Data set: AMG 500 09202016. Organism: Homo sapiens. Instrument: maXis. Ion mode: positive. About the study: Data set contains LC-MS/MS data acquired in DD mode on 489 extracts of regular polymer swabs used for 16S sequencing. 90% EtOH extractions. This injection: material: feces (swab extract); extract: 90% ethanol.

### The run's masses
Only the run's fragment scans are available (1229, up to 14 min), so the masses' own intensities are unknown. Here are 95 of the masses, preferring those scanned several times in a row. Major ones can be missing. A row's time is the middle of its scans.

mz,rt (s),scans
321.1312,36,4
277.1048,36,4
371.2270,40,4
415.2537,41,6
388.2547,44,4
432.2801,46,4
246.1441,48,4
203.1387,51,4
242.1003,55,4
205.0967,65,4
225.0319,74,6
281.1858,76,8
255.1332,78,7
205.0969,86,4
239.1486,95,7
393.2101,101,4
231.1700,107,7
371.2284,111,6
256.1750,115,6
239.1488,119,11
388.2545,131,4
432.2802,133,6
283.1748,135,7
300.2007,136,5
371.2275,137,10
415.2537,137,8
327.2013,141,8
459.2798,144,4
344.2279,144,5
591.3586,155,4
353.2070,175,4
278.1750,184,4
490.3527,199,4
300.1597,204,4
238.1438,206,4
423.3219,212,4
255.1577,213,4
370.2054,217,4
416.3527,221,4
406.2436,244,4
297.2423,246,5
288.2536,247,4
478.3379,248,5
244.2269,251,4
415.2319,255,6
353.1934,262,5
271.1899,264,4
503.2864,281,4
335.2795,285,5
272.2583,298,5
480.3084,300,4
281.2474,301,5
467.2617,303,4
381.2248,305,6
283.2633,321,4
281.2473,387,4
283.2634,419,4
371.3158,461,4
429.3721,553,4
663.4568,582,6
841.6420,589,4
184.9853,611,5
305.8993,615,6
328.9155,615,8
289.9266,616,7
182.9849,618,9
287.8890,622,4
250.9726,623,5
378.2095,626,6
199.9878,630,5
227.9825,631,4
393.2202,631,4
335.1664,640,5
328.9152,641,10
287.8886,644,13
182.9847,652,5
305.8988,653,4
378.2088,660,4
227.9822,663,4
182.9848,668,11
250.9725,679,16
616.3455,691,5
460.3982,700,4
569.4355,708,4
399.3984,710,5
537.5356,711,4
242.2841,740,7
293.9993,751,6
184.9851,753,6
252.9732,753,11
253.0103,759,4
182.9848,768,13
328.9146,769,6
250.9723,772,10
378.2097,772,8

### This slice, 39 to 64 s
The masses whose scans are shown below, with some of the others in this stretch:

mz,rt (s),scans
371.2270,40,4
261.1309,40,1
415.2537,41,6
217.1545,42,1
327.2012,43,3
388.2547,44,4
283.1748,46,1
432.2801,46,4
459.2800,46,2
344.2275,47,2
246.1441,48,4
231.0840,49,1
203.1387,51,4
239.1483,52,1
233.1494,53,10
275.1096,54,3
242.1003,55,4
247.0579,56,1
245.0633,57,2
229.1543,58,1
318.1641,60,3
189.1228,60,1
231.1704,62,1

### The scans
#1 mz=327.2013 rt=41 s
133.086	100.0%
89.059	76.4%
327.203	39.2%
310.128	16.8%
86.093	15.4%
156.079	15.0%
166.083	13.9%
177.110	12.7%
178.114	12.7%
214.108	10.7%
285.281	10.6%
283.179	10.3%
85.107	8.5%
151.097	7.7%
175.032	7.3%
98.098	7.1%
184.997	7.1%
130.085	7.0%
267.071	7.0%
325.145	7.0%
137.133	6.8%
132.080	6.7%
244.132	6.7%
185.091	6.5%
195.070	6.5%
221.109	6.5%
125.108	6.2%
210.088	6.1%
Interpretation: [M+H]+ of C14H30O8: heptaethylene glycol, OCCOCCOCCOCCOCCOCCOCCO, or an isomer much like it.
Possible structures for C14H30O8 [M+H]+ (probability): heptaethylene glycol, OCCOCCOCCOCCOCCOCCOCCO 0.29; not listed 0.71
Annotated peaks: 327.203 C14H31O8+ (precursor); 177.110 C8H17O4+; 151.097 C6H15O4+; 133.086 C6H13O3+; 89.059 C4H9O2+

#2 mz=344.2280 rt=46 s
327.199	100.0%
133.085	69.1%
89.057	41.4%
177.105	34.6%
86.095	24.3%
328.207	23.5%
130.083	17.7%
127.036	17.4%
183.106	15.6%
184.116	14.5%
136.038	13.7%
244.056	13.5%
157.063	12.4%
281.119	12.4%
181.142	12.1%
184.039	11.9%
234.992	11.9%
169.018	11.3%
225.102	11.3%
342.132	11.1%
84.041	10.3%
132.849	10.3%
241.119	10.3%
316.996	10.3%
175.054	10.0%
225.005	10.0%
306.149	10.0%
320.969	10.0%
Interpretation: Elutes with scan 1, and together they fit one molecule, C14H30O8, as [M+H]+ there and [M+NH4]+ here. That would make the ion C14H34NO8+.

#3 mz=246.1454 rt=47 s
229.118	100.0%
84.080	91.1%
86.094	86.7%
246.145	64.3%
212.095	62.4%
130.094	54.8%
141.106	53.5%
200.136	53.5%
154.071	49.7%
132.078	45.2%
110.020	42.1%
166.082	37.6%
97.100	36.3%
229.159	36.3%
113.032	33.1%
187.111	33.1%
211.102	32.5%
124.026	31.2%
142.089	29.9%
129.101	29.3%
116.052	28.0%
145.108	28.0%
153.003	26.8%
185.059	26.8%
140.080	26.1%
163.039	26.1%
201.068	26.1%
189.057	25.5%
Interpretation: Ion formula C10H20N3O4+; adduct and structure open. This scan alone may not settle the call.

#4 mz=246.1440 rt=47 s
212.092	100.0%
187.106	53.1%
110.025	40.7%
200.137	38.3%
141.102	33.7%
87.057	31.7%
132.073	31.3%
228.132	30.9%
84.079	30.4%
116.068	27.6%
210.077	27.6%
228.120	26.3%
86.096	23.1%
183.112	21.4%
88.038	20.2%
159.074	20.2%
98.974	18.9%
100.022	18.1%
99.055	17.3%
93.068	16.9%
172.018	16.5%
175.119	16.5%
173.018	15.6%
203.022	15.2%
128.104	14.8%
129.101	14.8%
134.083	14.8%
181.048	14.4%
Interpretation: Ion formula C10H20N3O4+; adduct and structure open. This scan alone may not settle the call.

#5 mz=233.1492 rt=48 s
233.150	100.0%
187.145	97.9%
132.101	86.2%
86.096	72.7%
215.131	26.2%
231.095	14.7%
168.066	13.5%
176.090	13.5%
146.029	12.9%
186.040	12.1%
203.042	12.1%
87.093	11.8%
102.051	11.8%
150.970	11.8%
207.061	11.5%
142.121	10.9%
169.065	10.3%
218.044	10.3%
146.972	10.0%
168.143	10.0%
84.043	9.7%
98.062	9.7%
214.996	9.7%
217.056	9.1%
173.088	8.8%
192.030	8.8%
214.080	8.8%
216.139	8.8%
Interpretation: Ion C10H21N2O4+, likely [M+H]+ of C10H20N2O4; structure open.

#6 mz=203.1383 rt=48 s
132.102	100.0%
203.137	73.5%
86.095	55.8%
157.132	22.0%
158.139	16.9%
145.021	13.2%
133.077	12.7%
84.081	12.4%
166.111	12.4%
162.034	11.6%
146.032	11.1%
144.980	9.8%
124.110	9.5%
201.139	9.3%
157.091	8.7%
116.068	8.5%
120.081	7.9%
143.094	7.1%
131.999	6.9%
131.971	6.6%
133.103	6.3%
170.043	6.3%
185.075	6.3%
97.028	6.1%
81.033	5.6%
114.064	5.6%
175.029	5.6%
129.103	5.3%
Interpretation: Ion C9H19N2O3+, likely [M+H]+ of C9H18N2O3; structure open.
Possible structures for C9H18N2O3 [M+H]+ (probability): Ala-Leu, CC(C)CC(NC(=O)C(C)N)C(=O)O 0.35; Ala-Ile, CCC(C)C(NC(=O)C(C)N)C(=O)O 0.13; not listed 0.52
Annotated peaks: 203.137 C9H19N2O3+ (precursor); 157.132 C8H17N2O+ loss of CH2O2; 132.102 C6H14NO2+ loss of C3H5NO; 97.028 C5H5O2+; 84.081 C5H10N+; 81.033 C5H5O+

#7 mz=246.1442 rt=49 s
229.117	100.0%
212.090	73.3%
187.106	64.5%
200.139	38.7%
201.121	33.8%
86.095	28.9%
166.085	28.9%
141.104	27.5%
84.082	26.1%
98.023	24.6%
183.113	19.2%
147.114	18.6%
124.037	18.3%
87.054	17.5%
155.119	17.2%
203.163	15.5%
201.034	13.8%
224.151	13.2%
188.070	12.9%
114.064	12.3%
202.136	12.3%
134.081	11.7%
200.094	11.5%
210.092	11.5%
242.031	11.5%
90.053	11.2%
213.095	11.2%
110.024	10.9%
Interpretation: Likely Asparaginyl-Isoleucine, CCC(C)C(NC(=O)C(N)CC(N)=O)C(=O)O or a close isomer (C10H19N3O4, [M+H]+).

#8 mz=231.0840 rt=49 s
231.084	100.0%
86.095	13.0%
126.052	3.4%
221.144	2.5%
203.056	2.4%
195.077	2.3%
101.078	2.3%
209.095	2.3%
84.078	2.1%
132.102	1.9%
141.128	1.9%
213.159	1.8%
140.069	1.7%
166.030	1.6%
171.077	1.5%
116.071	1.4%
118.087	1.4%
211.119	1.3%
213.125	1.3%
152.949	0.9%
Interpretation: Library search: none. No confident formula.

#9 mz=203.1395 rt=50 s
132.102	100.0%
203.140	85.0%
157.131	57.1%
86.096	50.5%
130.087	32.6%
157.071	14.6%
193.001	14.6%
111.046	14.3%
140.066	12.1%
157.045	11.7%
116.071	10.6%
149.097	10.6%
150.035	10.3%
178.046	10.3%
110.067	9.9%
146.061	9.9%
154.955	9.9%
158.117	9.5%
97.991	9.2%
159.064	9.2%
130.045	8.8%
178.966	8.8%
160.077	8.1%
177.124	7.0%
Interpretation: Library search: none. No confident formula. Fragments with one fitting formula: 158.117 C8H16NO2+, 132.102 C6H14NO2+, 86.096 C5H12N+.

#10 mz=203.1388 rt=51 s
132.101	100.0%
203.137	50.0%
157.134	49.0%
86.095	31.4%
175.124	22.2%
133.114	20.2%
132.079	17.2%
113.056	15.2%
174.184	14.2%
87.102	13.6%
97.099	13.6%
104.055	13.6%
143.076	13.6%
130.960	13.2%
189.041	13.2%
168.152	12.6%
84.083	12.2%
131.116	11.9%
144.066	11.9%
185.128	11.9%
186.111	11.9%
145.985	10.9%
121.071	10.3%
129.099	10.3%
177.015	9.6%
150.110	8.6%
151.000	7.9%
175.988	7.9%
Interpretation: Ion C9H19N2O3+, likely [M+H]+ of C9H18N2O3; structure open.

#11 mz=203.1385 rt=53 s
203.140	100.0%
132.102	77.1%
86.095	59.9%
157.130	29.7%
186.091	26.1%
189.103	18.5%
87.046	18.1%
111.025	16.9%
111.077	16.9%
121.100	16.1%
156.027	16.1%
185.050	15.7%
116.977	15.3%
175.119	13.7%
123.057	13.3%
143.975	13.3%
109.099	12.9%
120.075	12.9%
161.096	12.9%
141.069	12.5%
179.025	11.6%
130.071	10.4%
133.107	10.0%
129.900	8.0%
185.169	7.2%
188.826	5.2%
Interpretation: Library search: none. No confident formula. Fragments with one fitting formula: 121.100 C9H13+, 86.095 C5H12N+.

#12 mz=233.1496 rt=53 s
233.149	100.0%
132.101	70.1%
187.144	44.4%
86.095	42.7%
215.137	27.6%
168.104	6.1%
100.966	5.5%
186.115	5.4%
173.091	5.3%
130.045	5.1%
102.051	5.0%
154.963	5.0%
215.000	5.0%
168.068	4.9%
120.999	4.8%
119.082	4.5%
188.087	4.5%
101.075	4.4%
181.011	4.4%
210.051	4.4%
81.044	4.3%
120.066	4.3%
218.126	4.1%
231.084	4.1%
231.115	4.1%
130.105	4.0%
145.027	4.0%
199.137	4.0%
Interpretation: Ion C10H21N2O4+, likely [M+H]+ of C10H20N2O4; structure open.
Annotated peaks: 233.149 C10H21N2O4+ (precursor); 215.137 C10H19N2O3+ loss of H2O; 173.091 C7H13N2O3+ loss of C3H8O; 132.101 C6H14NO2+; 86.095 C5H12N+; 81.044 C4H5N2+

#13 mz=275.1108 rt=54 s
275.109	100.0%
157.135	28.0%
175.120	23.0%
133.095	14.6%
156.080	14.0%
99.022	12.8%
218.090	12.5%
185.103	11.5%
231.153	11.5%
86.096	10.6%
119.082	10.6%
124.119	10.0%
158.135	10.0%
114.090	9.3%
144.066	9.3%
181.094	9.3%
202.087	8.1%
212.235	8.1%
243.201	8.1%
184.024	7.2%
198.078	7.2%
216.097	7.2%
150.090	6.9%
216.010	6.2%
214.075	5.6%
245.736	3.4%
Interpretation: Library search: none. No confident formula. Fragments with one fitting formula: 86.096 C5H12N+.

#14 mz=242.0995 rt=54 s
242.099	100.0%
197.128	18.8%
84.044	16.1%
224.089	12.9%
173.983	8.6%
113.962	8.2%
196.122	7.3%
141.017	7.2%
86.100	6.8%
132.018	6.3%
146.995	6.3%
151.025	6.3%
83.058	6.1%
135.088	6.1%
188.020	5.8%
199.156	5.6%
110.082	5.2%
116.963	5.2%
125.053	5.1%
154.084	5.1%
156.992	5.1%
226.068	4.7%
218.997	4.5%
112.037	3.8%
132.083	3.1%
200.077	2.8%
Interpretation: Ion formula C9H17NNaO5+; adduct and structure open. Another ion of the same compound would help confirm this.

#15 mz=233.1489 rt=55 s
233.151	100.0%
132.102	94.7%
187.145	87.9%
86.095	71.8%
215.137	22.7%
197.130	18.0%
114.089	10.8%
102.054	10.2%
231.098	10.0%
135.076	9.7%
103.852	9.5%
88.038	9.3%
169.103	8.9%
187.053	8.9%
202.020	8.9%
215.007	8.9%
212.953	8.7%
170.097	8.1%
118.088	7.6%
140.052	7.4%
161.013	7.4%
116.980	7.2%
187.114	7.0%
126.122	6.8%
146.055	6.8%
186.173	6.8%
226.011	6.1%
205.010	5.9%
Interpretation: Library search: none. No confident formula. Losses from the precursor: H2O to 215.137. Fragments with one fitting formula: 132.102 C6H14NO2+, 102.054 C4H8NO2+, 86.095 C5H12N+.

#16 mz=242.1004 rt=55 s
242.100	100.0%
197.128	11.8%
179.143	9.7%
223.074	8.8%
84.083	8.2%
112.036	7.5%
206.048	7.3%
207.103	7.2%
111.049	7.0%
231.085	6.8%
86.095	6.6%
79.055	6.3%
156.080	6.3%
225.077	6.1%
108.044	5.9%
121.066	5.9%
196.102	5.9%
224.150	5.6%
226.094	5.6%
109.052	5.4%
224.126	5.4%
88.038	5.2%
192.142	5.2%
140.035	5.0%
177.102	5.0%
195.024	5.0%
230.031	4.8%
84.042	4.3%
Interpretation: Best ion formula, uncertain: C9H17NNaO5+. Another ion of the same compound would help confirm this.

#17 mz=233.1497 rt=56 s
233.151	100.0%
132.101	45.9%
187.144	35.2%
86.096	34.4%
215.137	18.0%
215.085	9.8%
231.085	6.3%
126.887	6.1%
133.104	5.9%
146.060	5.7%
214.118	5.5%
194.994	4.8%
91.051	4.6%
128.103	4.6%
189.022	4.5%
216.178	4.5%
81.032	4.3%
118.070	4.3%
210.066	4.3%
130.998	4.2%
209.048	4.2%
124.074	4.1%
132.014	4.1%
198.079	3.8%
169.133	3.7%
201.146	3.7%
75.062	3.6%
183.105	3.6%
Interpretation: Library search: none. Candidate ion formulas, none certain: C10H21N2O4+, score 0.83. Top candidate: [M+H]+ of C10H20N2O4. Under C10H21N2O4+: assigned ions: 215.137 C10H19N2O3+, 187.144 C9H19N2O2+, 169.133 C9H17N2O+, 132.101 C6H14NO2+, 86.096 C5H12N+, 81.032 C5H5O+. Losses from the precursor: H2O to 215.137, CH2O2 to 187.144.

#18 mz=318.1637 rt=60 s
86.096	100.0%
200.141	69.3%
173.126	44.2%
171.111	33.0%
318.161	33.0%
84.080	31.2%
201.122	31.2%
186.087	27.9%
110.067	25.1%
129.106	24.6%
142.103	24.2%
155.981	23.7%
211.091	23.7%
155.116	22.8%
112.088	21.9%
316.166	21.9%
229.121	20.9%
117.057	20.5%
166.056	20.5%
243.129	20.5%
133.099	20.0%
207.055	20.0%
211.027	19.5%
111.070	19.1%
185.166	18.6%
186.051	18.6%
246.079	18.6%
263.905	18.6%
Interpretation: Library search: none. No confident formula. Fragments with one fitting formula: 86.096 C5H12N+, 84.080 C5H10N+.

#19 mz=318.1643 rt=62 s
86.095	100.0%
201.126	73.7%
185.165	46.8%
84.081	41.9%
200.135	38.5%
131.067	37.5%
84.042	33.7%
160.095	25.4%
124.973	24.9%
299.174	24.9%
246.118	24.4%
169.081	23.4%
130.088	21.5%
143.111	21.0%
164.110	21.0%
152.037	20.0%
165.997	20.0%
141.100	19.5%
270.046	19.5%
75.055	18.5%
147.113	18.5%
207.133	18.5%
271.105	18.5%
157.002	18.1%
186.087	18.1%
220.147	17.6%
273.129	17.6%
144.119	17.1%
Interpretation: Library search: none. No confident formula. Fragments with one fitting formula: 84.081 C5H10N+, 75.055 C2H7N2O+.

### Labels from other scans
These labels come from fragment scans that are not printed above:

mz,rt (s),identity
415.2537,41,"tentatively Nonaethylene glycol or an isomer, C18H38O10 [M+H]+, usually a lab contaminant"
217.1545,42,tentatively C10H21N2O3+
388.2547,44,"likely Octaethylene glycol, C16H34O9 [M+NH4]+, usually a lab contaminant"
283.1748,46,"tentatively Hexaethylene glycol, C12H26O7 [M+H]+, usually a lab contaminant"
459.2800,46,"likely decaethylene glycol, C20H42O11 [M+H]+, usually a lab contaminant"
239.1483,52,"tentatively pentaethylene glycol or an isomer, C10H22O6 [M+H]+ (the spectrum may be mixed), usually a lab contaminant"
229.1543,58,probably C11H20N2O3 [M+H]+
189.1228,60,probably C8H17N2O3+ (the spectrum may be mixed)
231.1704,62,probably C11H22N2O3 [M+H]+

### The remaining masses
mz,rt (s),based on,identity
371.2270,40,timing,"probably [M+H]+ of the molecule that gives 388.2547 (likely Octaethylene glycol), usually a lab contaminant"
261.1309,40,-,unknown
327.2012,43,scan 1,"heptaethylene glycol or an isomer, C14H30O8 [M+H]+, usually a lab contaminant"
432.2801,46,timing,"probably [M+NH4]+ of the molecule that gives 415.2537 (tentatively Nonaethylene glycol or an isomer), usually a lab contaminant"
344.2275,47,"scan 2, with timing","probably [M+NH4]+ of the molecule that gives 327.2012 (heptaethylene glycol or an isomer), usually a lab contaminant"
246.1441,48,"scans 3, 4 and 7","likely Asparaginyl-Isoleucine or an isomer, C10H19N3O4 [M+H]+"
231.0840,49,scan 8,unknown
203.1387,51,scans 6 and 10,probably C9H18N2O3 [M+H]+
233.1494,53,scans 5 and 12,probably C10H20N2O4 [M+H]+
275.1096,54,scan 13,unknown
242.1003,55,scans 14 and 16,probably C9H17NNaO5+
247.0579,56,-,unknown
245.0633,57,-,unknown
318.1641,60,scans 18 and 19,unknown

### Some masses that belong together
- At 41 s, 2 masses probably come from one molecule, tentatively Nonaethylene glycol or an isomer (C18H38O10), usually a lab contaminant: 415.2537 [M+H]+ and 432.2801 [M+NH4]+.
- At 43 s, 2 masses probably come from one molecule, heptaethylene glycol or an isomer (C14H30O8), usually a lab contaminant: 327.2012 [M+H]+ and 344.2275 [M+NH4]+.
- At 44 s, 2 masses probably come from one molecule, likely Octaethylene glycol (C16H34O9), usually a lab contaminant: 388.2547 [M+NH4]+ and 371.2270 [M+H]+.